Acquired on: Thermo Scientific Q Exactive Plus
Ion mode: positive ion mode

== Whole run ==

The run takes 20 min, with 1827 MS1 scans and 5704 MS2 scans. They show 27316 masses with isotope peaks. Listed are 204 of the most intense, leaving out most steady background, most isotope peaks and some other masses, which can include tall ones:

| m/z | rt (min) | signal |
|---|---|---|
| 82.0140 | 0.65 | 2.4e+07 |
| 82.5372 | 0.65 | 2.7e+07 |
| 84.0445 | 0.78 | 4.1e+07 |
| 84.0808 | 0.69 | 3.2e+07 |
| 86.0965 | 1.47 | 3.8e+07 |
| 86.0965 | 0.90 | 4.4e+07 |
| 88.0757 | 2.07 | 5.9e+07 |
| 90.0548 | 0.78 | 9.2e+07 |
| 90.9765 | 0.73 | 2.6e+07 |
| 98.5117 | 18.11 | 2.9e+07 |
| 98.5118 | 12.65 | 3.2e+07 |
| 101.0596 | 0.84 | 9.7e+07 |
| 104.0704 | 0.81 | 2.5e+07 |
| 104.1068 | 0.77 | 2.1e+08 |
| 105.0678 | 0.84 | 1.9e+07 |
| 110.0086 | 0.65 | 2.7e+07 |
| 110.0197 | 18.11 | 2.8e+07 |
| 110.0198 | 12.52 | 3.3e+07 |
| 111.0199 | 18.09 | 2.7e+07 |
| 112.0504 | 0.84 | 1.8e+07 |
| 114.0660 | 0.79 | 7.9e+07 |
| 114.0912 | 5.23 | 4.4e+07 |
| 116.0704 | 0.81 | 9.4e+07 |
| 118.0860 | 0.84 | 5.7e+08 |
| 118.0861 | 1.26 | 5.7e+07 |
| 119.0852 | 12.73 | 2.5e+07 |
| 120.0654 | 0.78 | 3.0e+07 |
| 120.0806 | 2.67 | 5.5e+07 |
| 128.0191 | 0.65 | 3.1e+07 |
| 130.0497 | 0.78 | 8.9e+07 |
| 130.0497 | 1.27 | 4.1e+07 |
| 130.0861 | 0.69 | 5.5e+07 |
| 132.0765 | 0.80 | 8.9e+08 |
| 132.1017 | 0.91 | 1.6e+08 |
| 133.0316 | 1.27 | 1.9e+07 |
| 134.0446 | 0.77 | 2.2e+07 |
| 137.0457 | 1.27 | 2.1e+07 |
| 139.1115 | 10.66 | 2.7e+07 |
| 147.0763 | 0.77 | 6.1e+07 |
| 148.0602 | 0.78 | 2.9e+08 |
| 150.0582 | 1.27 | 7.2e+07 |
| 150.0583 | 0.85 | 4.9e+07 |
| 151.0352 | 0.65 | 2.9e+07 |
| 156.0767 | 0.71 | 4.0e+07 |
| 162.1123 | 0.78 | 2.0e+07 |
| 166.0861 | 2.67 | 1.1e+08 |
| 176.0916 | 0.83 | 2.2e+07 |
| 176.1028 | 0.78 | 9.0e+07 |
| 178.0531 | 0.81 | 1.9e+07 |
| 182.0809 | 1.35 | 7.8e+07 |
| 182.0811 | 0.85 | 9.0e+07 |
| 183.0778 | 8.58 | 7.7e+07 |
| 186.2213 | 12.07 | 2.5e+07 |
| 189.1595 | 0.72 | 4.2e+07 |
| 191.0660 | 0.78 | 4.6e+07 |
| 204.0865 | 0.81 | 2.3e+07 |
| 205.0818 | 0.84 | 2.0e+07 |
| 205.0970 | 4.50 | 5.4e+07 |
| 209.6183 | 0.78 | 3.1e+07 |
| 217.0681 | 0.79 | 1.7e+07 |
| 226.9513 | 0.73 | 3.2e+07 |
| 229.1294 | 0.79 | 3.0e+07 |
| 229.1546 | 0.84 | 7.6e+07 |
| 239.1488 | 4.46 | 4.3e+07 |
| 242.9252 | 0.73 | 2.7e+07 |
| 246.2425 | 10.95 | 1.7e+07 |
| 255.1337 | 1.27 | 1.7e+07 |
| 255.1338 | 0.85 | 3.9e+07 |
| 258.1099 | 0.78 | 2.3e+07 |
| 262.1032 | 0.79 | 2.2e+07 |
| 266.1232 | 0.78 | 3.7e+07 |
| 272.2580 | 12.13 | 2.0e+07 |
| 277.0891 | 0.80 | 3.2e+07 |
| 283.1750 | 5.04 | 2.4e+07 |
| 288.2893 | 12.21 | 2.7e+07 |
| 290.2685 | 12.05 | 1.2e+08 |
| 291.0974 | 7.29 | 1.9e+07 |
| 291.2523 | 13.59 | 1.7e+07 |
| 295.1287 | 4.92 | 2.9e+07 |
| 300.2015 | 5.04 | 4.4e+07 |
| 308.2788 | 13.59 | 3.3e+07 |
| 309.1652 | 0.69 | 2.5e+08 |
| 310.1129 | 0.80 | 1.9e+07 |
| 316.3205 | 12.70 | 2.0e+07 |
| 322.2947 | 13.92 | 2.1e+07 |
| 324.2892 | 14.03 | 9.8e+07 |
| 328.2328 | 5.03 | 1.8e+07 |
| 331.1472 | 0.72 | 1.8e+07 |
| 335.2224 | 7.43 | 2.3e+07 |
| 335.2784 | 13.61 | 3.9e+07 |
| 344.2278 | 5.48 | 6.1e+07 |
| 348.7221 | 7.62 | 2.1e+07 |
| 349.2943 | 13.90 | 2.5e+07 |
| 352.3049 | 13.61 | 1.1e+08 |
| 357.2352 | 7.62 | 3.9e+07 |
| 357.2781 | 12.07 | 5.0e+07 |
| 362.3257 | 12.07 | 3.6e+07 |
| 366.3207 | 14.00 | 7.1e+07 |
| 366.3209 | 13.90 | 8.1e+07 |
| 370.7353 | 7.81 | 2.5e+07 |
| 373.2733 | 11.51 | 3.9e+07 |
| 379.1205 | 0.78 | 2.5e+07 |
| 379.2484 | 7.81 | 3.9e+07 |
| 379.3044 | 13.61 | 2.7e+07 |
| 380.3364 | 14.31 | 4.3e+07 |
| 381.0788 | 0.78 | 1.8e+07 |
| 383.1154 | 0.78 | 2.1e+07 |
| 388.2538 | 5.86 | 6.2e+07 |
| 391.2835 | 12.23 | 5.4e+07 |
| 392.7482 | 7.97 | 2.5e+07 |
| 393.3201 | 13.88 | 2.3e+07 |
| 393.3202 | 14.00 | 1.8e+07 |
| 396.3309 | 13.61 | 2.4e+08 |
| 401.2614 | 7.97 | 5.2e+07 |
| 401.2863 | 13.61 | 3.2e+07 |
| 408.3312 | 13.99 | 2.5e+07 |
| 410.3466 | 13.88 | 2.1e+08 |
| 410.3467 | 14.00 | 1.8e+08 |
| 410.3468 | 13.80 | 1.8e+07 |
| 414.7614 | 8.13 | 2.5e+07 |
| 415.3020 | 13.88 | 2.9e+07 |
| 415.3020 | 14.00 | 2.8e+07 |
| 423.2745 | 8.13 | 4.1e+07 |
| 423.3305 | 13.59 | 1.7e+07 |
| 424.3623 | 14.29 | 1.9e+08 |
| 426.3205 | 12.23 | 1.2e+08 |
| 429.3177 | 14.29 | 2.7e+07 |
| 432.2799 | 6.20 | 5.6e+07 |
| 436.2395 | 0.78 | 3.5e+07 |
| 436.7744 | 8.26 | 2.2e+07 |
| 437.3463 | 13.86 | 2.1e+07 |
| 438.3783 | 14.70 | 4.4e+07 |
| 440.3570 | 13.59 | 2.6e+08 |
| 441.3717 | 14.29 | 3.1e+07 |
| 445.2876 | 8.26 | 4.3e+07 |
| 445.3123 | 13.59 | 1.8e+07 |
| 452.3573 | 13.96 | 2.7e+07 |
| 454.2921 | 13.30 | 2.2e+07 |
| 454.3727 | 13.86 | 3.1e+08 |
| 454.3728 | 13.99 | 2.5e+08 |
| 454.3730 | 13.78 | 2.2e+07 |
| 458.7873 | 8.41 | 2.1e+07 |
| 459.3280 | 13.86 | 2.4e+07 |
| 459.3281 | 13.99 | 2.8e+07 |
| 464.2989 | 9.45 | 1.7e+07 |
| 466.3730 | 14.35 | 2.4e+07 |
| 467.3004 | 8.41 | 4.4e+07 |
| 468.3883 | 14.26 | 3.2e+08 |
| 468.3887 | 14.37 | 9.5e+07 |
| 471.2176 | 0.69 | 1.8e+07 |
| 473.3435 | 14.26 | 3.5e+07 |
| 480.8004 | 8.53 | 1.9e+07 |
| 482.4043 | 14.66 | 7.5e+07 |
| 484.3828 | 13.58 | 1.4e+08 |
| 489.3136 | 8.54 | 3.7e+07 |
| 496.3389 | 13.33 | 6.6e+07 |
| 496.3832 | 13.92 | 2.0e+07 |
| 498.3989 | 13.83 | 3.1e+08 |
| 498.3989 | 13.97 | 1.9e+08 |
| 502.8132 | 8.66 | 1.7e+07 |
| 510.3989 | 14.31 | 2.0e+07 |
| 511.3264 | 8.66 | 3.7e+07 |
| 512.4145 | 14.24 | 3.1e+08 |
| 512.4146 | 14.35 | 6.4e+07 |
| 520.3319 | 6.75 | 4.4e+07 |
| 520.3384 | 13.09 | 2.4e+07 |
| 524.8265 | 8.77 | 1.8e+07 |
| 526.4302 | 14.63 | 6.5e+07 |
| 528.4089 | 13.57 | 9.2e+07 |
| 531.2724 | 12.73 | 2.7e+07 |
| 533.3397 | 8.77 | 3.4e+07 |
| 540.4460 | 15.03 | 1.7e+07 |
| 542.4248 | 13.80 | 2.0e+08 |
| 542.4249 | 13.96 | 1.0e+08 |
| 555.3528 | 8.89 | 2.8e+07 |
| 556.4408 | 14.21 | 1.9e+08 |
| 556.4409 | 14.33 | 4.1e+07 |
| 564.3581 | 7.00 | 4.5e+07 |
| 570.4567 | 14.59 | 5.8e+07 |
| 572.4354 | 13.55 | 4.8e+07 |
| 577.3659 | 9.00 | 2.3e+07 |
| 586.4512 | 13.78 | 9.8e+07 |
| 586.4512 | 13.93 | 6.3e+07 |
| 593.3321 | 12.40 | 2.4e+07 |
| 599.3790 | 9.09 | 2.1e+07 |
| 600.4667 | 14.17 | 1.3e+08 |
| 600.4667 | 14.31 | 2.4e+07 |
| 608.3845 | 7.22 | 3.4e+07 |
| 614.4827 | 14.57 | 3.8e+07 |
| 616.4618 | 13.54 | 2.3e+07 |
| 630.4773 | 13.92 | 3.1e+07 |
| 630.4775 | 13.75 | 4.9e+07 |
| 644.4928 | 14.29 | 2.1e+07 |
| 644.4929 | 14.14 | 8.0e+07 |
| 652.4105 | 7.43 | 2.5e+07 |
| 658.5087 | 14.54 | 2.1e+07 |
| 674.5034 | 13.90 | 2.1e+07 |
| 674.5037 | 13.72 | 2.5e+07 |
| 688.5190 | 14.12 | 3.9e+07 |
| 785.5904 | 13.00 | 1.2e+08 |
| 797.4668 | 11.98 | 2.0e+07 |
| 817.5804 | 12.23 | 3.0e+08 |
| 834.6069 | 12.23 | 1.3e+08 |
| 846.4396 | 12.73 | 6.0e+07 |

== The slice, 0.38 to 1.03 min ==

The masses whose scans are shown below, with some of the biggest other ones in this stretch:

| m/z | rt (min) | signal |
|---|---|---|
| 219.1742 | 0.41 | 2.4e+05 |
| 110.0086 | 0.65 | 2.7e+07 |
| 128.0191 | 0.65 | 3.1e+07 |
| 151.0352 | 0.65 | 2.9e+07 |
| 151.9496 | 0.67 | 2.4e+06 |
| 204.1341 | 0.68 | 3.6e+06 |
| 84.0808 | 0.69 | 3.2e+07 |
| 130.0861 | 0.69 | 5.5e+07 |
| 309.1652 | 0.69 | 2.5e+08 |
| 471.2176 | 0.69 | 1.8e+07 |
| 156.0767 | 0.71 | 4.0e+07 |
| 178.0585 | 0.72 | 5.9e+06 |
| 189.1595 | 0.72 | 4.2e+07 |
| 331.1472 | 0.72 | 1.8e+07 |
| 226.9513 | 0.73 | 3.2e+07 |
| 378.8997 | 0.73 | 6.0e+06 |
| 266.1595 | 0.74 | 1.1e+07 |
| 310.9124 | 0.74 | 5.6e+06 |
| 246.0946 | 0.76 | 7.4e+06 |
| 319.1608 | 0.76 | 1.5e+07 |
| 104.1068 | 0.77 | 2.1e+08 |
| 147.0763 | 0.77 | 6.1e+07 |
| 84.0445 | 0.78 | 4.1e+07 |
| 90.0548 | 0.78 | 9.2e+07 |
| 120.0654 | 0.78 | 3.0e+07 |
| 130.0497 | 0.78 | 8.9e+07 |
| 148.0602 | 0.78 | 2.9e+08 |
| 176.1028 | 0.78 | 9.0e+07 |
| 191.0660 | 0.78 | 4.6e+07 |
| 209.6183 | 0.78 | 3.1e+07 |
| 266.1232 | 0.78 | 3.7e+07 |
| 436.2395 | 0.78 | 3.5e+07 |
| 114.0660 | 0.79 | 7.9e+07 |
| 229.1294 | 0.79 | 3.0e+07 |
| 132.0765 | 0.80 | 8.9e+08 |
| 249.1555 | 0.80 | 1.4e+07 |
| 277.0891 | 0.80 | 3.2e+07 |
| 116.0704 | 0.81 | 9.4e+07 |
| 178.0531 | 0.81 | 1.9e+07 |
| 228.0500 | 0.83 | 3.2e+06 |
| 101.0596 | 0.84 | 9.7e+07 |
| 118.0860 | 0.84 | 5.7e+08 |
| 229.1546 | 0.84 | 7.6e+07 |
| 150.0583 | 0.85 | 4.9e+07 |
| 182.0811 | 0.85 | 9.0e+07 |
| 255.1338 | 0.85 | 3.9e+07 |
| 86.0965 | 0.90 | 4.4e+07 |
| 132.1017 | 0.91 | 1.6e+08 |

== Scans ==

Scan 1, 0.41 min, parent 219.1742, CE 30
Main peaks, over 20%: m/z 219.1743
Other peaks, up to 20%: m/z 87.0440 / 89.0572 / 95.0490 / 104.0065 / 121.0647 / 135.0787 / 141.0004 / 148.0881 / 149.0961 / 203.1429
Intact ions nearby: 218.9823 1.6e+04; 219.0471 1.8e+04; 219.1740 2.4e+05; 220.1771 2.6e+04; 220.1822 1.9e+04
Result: Ion formula C15H23O+; adduct and structure open.
Peaks:
  m/z 219.1743 C15H23O+ precursor
  m/z 203.1429 C14H19O+ (loss of CH4)
  m/z 149.0961 C10H13O+ (loss of C5H10)
  m/z 148.0881 C10H12O+•
  m/z 121.0647 C8H9O+ (loss of C7H14)
  m/z 95.0490 C6H7O+ (loss of C9H16)

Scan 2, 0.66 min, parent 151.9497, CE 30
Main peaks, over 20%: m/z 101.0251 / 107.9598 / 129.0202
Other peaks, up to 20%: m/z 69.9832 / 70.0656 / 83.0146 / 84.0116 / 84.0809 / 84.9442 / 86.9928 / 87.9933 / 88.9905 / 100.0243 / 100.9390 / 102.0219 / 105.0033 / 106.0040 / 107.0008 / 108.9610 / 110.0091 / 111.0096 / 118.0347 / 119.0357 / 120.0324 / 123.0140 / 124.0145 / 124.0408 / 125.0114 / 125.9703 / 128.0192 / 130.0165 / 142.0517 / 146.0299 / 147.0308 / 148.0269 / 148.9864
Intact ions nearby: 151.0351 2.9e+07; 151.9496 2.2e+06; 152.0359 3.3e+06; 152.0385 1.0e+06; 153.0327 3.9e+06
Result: Likely inorganic or metal-containing ion. This scan alone may not settle the call. The spectrum may be mixed.

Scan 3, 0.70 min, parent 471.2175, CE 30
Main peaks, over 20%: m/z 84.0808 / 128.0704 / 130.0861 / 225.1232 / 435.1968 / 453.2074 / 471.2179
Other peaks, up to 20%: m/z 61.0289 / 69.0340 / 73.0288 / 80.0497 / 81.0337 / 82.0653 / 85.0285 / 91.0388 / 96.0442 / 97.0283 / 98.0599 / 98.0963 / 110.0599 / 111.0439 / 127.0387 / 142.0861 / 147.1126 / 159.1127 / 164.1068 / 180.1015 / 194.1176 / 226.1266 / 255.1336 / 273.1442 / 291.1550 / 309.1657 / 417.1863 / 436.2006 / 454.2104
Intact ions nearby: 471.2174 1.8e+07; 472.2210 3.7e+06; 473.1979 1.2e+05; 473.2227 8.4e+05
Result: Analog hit: fructosyl-lysine | NC(CCCCNCC(=O)C(O)C(O)C(O)CO)C(=O)O | [M+H]+ | delta +162.0528 | +C6H10O5. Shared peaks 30, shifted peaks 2. Ion C18H35N2O12+, neutral C18H34N2O12. The formula is firmer than the structure.
Peaks:
  m/z 471.2179 C18H35N2O12+ precursor
  m/z 453.2074 C18H33N2O11+ (loss of H2O)
  m/z 435.1968 C18H31N2O10+ (loss of 2 H2O)
  m/z 417.1863 C18H29N2O9+ (loss of 3 H2O)
  m/z 309.1657 C12H25N2O7+ (loss of C6H10O5)
  m/z 291.1550 C12H23N2O6+ (loss of C6H12O6)
  m/z 273.1442 C12H21N2O5+ (loss of C6H14O7)
  m/z 255.1336 C12H19N2O4+
  m/z 225.1232 C11H17N2O3+
  m/z 194.1176 C11H16NO2+
  m/z 180.1015 C10H14NO2+
  m/z 164.1068 C10H14NO+
  m/z 147.1126 C6H15N2O2+
  m/z 142.0861 C7H12NO2+
  m/z 130.0861 C6H12NO2+
  m/z 128.0704 C6H10NO2+
  m/z 127.0387 C6H7O3+
  m/z 111.0439 C6H7O2+
  m/z 110.0599 C6H8NO+
  m/z 98.0963 C6H12N+
  m/z 98.0599 C5H8NO+
  m/z 97.0283 C5H5O2+
  m/z 96.0442 C5H6NO+
  m/z 85.0285 C4H5O2+
  m/z 84.0808 C5H10N+
  m/z 82.0653 C5H8N+
  m/z 81.0337 C5H5O+
  m/z 80.0497 C5H6N+

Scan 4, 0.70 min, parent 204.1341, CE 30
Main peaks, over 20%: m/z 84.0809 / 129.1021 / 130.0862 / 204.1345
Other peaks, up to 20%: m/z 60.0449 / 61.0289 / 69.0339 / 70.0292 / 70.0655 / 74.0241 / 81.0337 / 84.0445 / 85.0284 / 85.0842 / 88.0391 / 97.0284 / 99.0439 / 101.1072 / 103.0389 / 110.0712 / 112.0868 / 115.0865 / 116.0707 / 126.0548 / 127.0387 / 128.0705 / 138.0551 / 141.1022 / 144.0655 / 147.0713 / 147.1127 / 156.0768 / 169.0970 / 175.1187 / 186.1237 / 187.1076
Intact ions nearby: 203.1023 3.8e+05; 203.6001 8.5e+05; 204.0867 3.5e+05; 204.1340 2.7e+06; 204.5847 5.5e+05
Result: C8H18N3O3+; most likely C8H17N3O3 as [M+H]+. No structure assigned.
Structure candidates for C8H17N3O3 [M+H]+, most likely first:
  51% GK dipeptide, NCCCCC(NC(=O)CN)C(=O)O
  10% lysylglycine, NCCCCC(N)C(=O)NCC(=O)O
  39% none of these
Peaks:
  m/z 204.1345 C8H18N3O3+ precursor
  m/z 187.1076 C8H15N2O3+ (loss of NH3)
  m/z 186.1237 C8H16N3O2+ (loss of H2O)
  m/z 147.1127 C6H15N2O2+ (loss of C2H3NO)
  m/z 141.1022 C7H13N2O+ (loss of CH5NO2)
  m/z 130.0862 C6H12NO2+ (loss of C2H6N2O)
  m/z 129.1021 C6H13N2O+ (loss of C2H5NO2)
  m/z 126.0548 C6H8NO2+
  m/z 110.0712 C5H8N3+
  m/z 101.1072 C5H13N2+ (loss of C3H5NO3)
  m/z 97.0284 C5H5O2+
  m/z 84.0809 C5H10N+ (loss of C3H8N2O3)
  m/z 84.0445 C4H6NO+ (loss of C4H12N2O2)
  m/z 70.0655 C4H8N+ (loss of C4H10N2O3)
  m/z 70.0292 C3H4NO+ (loss of C5H14N2O2)
  m/z 69.0339 C4H5O+ (loss of C4H13N3O2)
  m/z 60.0449 C2H6NO+ (loss of C6H12N2O2)

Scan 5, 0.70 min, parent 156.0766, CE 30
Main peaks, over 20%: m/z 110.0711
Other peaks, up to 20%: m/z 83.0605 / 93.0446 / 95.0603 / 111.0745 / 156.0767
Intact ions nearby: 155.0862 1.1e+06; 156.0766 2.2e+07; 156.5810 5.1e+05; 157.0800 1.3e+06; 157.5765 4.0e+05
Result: Best structure, with high confidence: histidine, NC(Cc1c[nH]cn1)C(=O)O (C6H9N3O2, [M+H]+). Class: Carboxylic acids and derivatives.
Structure candidates for C6H9N3O2 [M+H]+, most likely first:
  91% histidine, NC(Cc1c[nH]cn1)C(=O)O
  9% none of these
Peaks:
  m/z 156.0767 C6H10N3O2+ precursor
  m/z 110.0711 C5H8N3+ histidine immonium
  m/z 95.0603 C5H7N2+ (loss of CH3NO2)
  m/z 83.0605 C4H7N2+ from *Cc1c[nH]cn1

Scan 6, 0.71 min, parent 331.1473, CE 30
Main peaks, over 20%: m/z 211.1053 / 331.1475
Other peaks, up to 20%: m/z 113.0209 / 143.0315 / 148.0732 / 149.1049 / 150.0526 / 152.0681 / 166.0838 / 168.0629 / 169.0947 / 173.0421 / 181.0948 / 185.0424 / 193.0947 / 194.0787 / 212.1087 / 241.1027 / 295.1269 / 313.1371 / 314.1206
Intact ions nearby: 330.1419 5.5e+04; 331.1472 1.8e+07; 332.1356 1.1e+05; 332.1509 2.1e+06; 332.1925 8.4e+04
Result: C12H24N2NaO7+; most likely C12H24N2O7 as [M+Na]+. No structure assigned.
Structure candidates for C12H24N2O7 [M+Na]+, most likely first:
  16% NC(CCCCNC(C=O)C(O)C(O)C(O)CO)C(=O)O
  8% NC(CCCCNC1OC(CO)C(O)C(O)C1O)C(=O)O
  5% NCCCCC(NC(C=O)C(O)C(O)C(O)CO)C(=O)O (in silico)
  3% Glucoselysine, NC(CCCCNC1C(O)OC(CO)C(O)C1O)C(=O)O
  68% none of these
Peaks:
  m/z 331.1475 C12H24N2NaO7+ precursor
  m/z 211.1053 C8H16N2NaO3+ (loss of C4H8O4)
  m/z 169.0947 C6H14N2NaO2+ (loss of C6H10O5)
  m/z 166.0838 C7H13NNaO2+ (loss of C5H11NO5)
  m/z 150.0526 C6H9NNaO2+ (loss of C6H15NO5)
  m/z 143.0315 C4H8NaO4+ (loss of C8H16N2O3)

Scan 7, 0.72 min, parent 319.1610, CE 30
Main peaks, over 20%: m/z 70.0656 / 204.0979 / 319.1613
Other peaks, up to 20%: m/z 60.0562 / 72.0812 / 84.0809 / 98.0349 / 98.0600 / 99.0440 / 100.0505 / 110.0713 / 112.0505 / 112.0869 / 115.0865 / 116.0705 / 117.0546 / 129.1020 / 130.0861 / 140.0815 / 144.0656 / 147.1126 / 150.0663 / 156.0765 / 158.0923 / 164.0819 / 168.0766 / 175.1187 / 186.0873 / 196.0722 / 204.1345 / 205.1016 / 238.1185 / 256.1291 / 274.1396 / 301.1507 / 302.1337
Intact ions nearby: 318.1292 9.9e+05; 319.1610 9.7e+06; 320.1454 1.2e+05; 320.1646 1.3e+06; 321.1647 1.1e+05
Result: C12H23N4O6+; most likely C12H22N4O6 as [M+H]+. No structure assigned. Class: Carboxylic acids and derivatives.
Structure candidates for C12H22N4O6 [M+H]+, most likely first:
  32% Imidazolone A, NC(CCCN=C1NC(=O)C(CC(O)C(O)CO)N1)C(=O)O
  9% NC1=NC(CC(O)C(O)CO)C(=O)N1CCCC(N)C(=O)O
  7% N=C1NC(=O)C(CC(O)C(O)CO)N1CCCC(N)C(=O)O
  4% CC1(O)NC(=NCCCC(N)C(=O)O)NC(C)(C(=O)O)C1O
  48% none of these
Peaks:
  m/z 319.1613 C12H23N4O6+ precursor
  m/z 302.1337 C12H20N3O6+ (loss of NH3)
  m/z 301.1507 C12H21N4O5+ (loss of H2O)
  m/z 274.1396 C11H20N3O5+ (loss of CH3NO)
  m/z 256.1291 C11H18N3O4+ (loss of CH5NO2)
  m/z 204.0979 C7H14N3O4+ (loss of C5H9NO2)
  m/z 186.0873 C7H12N3O3+ (loss of C5H11NO3)
  m/z 175.1187 C6H15N4O2+ (loss of C6H8O4)
  m/z 168.0766 C7H10N3O2+ (loss of C5H13NO4)
  m/z 158.0923 C6H12N3O2+ (loss of C6H11NO4)
  m/z 129.1020 C6H13N2O+ (loss of C6H10N2O5)
  m/z 117.0546 C5H9O3+
  m/z 116.0705 C5H10NO2+
  m/z 98.0600 C5H8NO+
  m/z 84.0809 C5H10N+
  m/z 72.0812 C4H10N+
  m/z 70.0656 C4H8N+

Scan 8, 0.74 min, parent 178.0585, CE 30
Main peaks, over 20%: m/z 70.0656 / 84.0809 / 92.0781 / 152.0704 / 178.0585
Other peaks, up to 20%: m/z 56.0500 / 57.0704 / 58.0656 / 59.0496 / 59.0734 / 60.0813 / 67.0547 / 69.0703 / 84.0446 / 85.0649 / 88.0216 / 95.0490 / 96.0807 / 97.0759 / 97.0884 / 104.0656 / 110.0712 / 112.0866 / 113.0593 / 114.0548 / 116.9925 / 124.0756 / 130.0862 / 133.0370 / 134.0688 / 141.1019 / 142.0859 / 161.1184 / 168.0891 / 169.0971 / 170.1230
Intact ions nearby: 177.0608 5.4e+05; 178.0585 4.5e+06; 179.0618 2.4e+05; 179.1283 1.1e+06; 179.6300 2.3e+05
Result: Elutes with scan 5, and together they fit one molecule, C6H9N3O2, as [M+H]+ there and [M+Na]+ here. That would make the ion C6H9N3NaO2+.

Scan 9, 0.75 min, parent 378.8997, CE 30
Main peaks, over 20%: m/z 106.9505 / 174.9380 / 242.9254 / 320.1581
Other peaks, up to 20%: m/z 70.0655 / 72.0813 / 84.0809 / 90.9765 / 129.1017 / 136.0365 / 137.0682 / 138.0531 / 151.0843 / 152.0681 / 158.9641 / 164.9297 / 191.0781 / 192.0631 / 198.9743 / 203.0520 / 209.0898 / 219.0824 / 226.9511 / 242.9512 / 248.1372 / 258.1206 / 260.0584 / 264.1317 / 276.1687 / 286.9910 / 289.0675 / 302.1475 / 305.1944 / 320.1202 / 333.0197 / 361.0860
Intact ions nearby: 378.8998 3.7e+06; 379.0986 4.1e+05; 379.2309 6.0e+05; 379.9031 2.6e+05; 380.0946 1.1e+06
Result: Likely inorganic or metal-containing ion.

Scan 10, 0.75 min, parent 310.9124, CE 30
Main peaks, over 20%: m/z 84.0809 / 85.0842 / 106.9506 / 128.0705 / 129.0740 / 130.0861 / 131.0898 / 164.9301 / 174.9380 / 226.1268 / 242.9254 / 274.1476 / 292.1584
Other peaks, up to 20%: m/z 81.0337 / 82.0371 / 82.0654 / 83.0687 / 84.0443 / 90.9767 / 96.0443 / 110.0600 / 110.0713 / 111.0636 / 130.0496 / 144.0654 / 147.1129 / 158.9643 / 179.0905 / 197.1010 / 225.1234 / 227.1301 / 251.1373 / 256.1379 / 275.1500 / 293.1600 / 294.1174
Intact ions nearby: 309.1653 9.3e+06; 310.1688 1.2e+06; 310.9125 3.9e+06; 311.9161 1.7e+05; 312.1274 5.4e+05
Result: Low-mass fragments fit 110.0713 C5H8N3+, 110.0600 C6H8NO+, 96.0443 C5H6NO+, 84.0809 C5H10N+, 84.0443 C4H6NO+, 82.0654 C5H8N+, 81.0337 C5H5O+. No formula scored well. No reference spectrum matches.

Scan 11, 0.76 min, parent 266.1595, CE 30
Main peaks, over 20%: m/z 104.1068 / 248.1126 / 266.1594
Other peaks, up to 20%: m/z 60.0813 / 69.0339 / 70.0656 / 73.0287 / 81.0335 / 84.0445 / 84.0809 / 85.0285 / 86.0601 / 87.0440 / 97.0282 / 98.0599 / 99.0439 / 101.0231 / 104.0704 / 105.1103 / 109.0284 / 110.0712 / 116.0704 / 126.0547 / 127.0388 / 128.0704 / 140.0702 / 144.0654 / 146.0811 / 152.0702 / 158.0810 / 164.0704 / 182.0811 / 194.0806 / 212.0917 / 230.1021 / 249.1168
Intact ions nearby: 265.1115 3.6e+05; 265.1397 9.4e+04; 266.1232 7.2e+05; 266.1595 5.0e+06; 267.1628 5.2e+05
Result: Ion formula C11H24NO6+; adduct and structure open.
Peaks:
  m/z 266.1594 C11H24NO6+ precursor
  m/z 182.0811 C9H12NO3+
  m/z 128.0704 C6H10NO2+
  m/z 127.0388 C6H7O3+
  m/z 116.0704 C5H10NO2+ (loss of C6H14O4)
  m/z 104.1068 C5H14NO+ (loss of C6H10O5)
  m/z 104.0704 C4H10NO2+ (loss of C7H14O4)
  m/z 98.0599 C5H8NO+
  m/z 97.0282 C5H5O2+
  m/z 87.0440 C4H7O2+ (loss of C7H17NO4)
  m/z 86.0601 C4H8NO+ (loss of C7H16O5)
  m/z 85.0285 C4H5O2+
  m/z 73.0287 C3H5O2+ (loss of C8H19NO4)

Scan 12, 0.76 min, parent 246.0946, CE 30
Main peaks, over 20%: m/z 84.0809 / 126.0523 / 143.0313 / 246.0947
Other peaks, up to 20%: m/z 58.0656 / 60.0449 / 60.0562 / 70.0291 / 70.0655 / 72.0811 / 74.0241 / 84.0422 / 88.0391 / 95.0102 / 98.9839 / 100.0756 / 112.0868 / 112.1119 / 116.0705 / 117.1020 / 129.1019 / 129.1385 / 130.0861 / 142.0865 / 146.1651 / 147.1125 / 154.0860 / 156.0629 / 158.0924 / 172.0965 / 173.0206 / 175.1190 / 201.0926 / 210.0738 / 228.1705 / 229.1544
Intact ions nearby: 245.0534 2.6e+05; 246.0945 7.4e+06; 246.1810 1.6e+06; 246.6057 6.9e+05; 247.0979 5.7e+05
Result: C8H17NNaO6+; most likely C8H17NO6 as [M+Na]+. No structure assigned. Class: Organooxygen compounds. Another ion of the same compound would help confirm this.
Peaks:
  m/z 246.0947 C8H17NNaO6+ precursor
  m/z 172.0965 C8H14NO3+
  m/z 156.0629 C5H11NNaO3+ (loss of C3H6O3)
  m/z 154.0860 C8H12NO2+
  m/z 143.0313 C4H8NaO4+ (loss of C4H9NO2)
  m/z 130.0861 C6H12NO2+ (loss of C2H5NaO4)
  m/z 126.0523 C4H9NNaO2+ (loss of C4H8O4)
  m/z 116.0705 C5H10NO2+ (loss of C3H7NaO4)
  m/z 100.0756 C5H10NO+ (loss of C3H7NaO5)
  m/z 95.0102 C3H4NaO2+ (loss of C5H13NO4)
  m/z 88.0391 C3H6NO2+ (loss of C5H11NaO4)
  m/z 84.0809 C5H10N+ (loss of C3H7NaO6)
  m/z 84.0422 C2H7NNaO+ (loss of C6H10O5)
  m/z 74.0241 C2H4NO2+ (loss of C6H13NaO4)
  m/z 72.0811 C4H10N+ (loss of C4H7NaO6)
  m/z 70.0655 C4H8N+ (loss of C4H9NaO6)
  m/z 70.0291 C3H4NO+
  m/z 60.0449 C2H6NO+ (loss of C6H11NaO5)
  m/z 58.0656 C3H8N+ (loss of C5H9NaO6)

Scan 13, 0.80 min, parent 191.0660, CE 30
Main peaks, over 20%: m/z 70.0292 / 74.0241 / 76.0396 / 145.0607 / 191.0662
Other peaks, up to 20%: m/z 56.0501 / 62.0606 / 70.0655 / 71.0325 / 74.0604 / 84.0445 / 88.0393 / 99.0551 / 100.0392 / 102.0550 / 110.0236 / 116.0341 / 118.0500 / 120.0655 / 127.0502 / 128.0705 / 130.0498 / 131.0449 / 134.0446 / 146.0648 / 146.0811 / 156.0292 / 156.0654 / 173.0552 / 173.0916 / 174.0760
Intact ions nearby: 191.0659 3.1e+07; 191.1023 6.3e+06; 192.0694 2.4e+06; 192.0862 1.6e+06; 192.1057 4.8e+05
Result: C6H11N2O5+; most likely C6H10N2O5 as [M+H]+. No structure assigned.
Structure candidates for C6H10N2O5 [M+H]+, most likely first:
  31% H-ASP(GLY-OH)-OH, NC(CC(=O)NCC(=O)O)C(=O)O
  7% NC(CC(=O)O)C(=O)NCC(=O)O
  62% none of these
Peaks:
  m/z 191.0662 C6H11N2O5+ precursor
  m/z 145.0607 C5H9N2O3+ (loss of CH2O2)
  m/z 130.0498 C5H8NO3+ (loss of CH3NO2)
  m/z 120.0655 C4H10NO3+ (loss of C2HNO2)
  m/z 88.0393 C3H6NO2+ (loss of C3H5NO3)
  m/z 84.0445 C4H6NO+ (loss of C2H5NO4)
  m/z 76.0396 C2H6NO2+ (loss of C4H5NO3)
  m/z 74.0241 C2H4NO2+ (loss of C4H7NO3)
  m/z 70.0292 C3H4NO+ (loss of C3H7NO4)
  m/z 62.0606 C2H8NO+ (loss of C4H3NO4)

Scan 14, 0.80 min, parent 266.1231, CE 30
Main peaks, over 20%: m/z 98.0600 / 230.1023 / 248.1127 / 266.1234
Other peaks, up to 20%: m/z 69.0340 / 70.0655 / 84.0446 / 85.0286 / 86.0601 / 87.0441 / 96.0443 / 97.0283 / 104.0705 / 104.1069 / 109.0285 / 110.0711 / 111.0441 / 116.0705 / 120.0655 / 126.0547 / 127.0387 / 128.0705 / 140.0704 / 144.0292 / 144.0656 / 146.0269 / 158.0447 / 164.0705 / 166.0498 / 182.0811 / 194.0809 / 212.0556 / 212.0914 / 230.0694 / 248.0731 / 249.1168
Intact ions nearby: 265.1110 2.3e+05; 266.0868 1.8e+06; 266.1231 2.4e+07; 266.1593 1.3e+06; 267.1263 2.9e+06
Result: C10H20NO7+; most likely C10H19NO7 as [M+H]+. No structure assigned. Class: Carboxylic acids and derivatives.
Structure candidates for C10H19NO7 [M+H]+, most likely first:
  30% 1-[(3-carboxypropyl)amino]-1-deoxy-fructofuranose, O=C(O)CCCNCC1(O)OC(CO)C(O)C1O
  9% O=C(O)CCCNCC1(O)OCC(O)C(O)C1O
  6% O=C(O)CCCNC1C(O)OC(CO)C(O)C1O
  4% O=C(O)CCCNCC(=O)C(O)C(O)C(O)CO
  3% O=C(O)CCCNCC1OC(O)(CO)C(O)C1O
  48% none of these
Peaks:
  m/z 266.1234 C10H20NO7+ precursor
  m/z 248.1127 C10H18NO6+ (loss of H2O)
  m/z 230.1023 C10H16NO5+ (loss of 2 H2O)
  m/z 194.0809 C10H12NO3+
  m/z 182.0811 C9H12NO3+
  m/z 128.0705 C6H10NO2+ (loss of C4H10O5)
  m/z 116.0705 C5H10NO2+ (loss of C5H10O5)
  m/z 104.1069 C5H14NO+ (loss of C5H6O6)
  m/z 104.0705 C4H10NO2+ (loss of C6H10O5)
  m/z 98.0600 C5H8NO+ (loss of C5H12O6)
  m/z 97.0283 C5H5O2+
  m/z 87.0441 C4H7O2+ (loss of C6H13NO5)
  m/z 86.0601 C4H8NO+ (loss of C6H12O6)

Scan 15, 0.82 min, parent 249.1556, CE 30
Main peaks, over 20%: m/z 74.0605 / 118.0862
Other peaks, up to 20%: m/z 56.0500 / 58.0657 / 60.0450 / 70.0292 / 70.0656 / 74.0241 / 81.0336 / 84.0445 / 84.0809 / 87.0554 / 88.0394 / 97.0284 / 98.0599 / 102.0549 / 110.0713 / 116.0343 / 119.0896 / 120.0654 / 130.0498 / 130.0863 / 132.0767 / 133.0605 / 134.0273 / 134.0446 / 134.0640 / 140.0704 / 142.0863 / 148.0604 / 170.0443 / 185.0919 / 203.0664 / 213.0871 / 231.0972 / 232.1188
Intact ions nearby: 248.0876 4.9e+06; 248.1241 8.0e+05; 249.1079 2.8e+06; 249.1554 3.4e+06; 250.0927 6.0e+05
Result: Candidate ion formulas, none certain: C9H21N4O4+ 0.58. Top candidate: [M+H]+ of C9H20N4O4. If C9H21N4O4+: assigned ions: 148.0604 C5H10NO4+, 134.0446 C4H8NO4+, 132.0767 C4H10N3O2+, 130.0498 C5H8NO3+, 120.0654 C4H10NO3+, 118.0862 C5H12NO2+, 102.0549 C4H8NO2+, 97.0284 C5H5O2+, 88.0394 C3H6NO2+, 84.0809 C5H10N+, 84.0445 C4H6NO+, 74.0605 C3H8NO+, 74.0241 C2H4NO2+, 70.0292 C3H4NO+, 56.0500 C3H6N+. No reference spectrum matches. The spectrum may be mixed.

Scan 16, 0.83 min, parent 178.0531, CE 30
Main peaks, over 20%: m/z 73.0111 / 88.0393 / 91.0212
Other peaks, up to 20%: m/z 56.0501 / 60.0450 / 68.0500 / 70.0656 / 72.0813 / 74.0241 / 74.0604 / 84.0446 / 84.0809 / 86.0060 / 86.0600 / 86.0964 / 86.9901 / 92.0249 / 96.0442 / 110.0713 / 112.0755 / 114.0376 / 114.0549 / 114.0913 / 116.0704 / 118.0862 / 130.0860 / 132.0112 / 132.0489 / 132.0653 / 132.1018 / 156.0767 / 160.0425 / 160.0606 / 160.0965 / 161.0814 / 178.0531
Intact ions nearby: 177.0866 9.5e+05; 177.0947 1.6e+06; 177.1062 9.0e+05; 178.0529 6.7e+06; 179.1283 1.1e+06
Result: C6H12NO3S+; most likely C6H11NO3S as [M+H]+. No structure assigned.
Structure candidates for C6H11NO3S [M+H]+, most likely first:
  47% S-(1-Propenyl)-cysteine sulfoxide, CC=C[S+]([O-])CC(N)C(=O)O
  11% 5-methyl-1-oxo-1,4-thiazinane-2-carboxylic acid, CC1C[S+]([O-])C(C(=O)O)CN1
  6% 5-methyl-1-oxido-1,4-thiazinan-1-ium-3-carboxylic acid, CC1C[S+]([O-])CC(C(=O)O)N1
  36% none of these
Peaks:
  m/z 178.0531 C6H12NO3S+ precursor
  m/z 132.0653 C5H10NO3+ (loss of CH2S)
  m/z 132.0112 C4H6NO2S+ (loss of C2H6O)
  m/z 118.0862 C5H12NO2+ (loss of COS)
  m/z 114.0549 C5H8NO2+ (loss of CH4OS)
  m/z 91.0212 C3H7OS+ (loss of C3H5NO2)
  m/z 88.0393 C3H6NO2+ (loss of C3H6OS)
  m/z 84.0809 C5H10N+ (loss of CH2O3S)
  m/z 73.0111 C3H5S+ (loss of C3H7NO3)
  m/z 70.0656 C4H8N+ (loss of C2H4O3S)
  m/z 68.0500 C4H6N+ (loss of C2H6O3S)

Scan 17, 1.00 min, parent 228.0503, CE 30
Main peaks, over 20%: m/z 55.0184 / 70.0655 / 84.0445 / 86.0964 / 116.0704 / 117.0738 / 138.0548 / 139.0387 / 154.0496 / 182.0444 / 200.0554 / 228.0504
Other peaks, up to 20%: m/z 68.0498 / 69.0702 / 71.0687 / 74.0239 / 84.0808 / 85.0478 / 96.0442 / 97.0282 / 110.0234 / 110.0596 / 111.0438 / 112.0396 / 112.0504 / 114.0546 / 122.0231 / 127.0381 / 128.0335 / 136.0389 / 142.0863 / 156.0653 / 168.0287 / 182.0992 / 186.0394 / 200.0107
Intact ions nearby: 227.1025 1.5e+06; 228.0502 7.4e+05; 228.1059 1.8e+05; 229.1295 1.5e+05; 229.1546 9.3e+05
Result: Ion formula probably C9H10NO6+.
Peaks:
  m/z 228.0504 C9H10NO6+ precursor
  m/z 200.0554 C8H10NO5+ (loss of CO)
  m/z 186.0394 C7H8NO5+ (loss of C2H2O)
  m/z 182.0444 C8H8NO4+ (loss of CH2O2)
  m/z 168.0287 C7H6NO4+ (loss of C2H4O2)
  m/z 156.0653 C7H10NO3+ (loss of C2O3)
  m/z 154.0496 C7H8NO3+ (loss of C2H2O3)
  m/z 139.0387 C7H7O3+ (loss of C2H3NO3)
  m/z 138.0548 C7H8NO2+ (loss of C2H2O4)
  m/z 136.0389 C7H6NO2+ (loss of C2H4O4)
  m/z 128.0335 C5H6NO3+ (loss of C4H4O3)
  m/z 127.0381 C6H7O3+ (loss of C3H3NO3)
  m/z 122.0231 C6H4NO2+ (loss of C3H6O4)
  m/z 114.0546 C5H8NO2+ (loss of C4H2O4)
  m/z 112.0396 C5H6NO2+ (loss of C4H4O4)
  m/z 111.0438 C6H7O2+ (loss of C3H3NO4)
  m/z 110.0596 C6H8NO+ (loss of C3H2O5)
  m/z 110.0234 C5H4NO2+ (loss of C4H6O4)
  m/z 97.0282 C5H5O2+ (loss of C4H5NO4)
  m/z 96.0442 C5H6NO+ (loss of C4H4O5)
  m/z 84.0445 C4H6NO+ (loss of C5H4O5)
  m/z 74.0239 C2H4NO2+ (loss of C7H6O4)
  m/z 68.0498 C4H6N+ (loss of C5H4O6)
  m/z 55.0184 C3H3O+ (loss of C6H7NO5)

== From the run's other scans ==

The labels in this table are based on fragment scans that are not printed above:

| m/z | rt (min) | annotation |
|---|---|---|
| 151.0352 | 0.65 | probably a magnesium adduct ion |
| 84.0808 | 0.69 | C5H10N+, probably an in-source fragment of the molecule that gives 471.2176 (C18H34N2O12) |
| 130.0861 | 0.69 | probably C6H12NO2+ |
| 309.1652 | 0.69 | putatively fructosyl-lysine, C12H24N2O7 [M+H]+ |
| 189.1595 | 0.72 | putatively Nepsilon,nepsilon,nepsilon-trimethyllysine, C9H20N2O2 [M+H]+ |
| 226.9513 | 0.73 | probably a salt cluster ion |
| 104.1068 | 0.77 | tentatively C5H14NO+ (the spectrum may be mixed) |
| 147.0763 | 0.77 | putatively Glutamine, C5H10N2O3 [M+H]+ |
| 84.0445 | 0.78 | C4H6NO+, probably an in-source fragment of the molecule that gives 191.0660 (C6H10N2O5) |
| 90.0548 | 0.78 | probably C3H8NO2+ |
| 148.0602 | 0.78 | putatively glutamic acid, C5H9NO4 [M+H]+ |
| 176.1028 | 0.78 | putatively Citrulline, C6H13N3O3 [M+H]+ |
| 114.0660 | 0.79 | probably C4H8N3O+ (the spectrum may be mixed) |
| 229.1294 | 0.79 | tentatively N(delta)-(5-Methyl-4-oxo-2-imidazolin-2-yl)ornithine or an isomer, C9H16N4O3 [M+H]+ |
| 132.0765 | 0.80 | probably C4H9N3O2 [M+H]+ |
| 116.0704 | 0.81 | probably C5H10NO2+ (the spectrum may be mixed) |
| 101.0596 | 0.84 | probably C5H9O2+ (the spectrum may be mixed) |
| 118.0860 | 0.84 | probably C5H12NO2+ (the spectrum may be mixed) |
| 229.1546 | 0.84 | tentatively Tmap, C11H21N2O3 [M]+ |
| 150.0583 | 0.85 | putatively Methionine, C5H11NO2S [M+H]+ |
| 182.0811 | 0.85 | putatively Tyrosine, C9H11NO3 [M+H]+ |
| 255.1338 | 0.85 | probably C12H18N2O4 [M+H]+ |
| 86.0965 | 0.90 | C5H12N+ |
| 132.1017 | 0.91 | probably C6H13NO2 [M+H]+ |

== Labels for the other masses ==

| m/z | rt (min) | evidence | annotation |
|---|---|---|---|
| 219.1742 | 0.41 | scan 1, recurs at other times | C15H23O+ (perhaps background, or a peak's tail) |
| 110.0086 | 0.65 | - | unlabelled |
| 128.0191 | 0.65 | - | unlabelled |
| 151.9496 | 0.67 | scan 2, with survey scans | probably an isotope peak of 149.9528 |
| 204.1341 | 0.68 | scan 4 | probably C8H17N3O3 [M+H]+ |
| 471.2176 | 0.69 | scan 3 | probably C18H34N2O12 [M+H]+ |
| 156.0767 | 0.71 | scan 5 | histidine, C6H9N3O2 [M+H]+ |
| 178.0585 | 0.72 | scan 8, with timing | probably [M+Na]+ of the molecule that gives 156.0767 (histidine) |
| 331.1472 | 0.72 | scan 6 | probably C12H24N2O7 [M+Na]+ |
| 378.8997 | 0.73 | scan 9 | probably an inorganic or metal-containing ion |
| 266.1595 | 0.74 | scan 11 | C11H24NO6+ |
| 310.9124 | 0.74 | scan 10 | unlabelled |
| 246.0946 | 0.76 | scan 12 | probably C8H17NO6 [M+Na]+ |
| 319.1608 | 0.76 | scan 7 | probably C12H22N4O6 [M+H]+ |
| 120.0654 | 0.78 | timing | probably an in-source fragment of the molecule that gives 191.0660 (C6H10N2O5) |
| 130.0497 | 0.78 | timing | probably [M+H-NH3]+ of the molecule that gives 147.0763 (putatively Glutamine) |
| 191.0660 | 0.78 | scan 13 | probably C6H10N2O5 [M+H]+ |
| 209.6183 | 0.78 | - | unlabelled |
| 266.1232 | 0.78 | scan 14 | probably C10H19NO7 [M+H]+ |
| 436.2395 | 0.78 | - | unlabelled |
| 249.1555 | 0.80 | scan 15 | unlabelled |
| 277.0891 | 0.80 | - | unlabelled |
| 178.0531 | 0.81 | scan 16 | probably C6H11NO3S [M+H]+ |
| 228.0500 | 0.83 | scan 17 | tentatively C9H10NO6+ |

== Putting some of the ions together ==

- At 0.69 min, 2 masses probably come from one molecule, C18H34N2O12: 471.2176 [M+H]+ and 84.0808 fragment.
- At 0.71 min, 2 masses probably come from one molecule, histidine (C6H9N3O2): 156.0767 [M+H]+ and 178.0585 [M+Na]+.
- At 0.77 min, 2 masses probably come from one molecule, putatively Glutamine (C5H10N2O3): 147.0763 [M+H]+ and 130.0497 [M+H-NH3]+.
- At 0.78 min, 3 masses probably come from one molecule, C6H10N2O5: 191.0660 [M+H]+, 84.0445 fragment and 120.0654 fragment.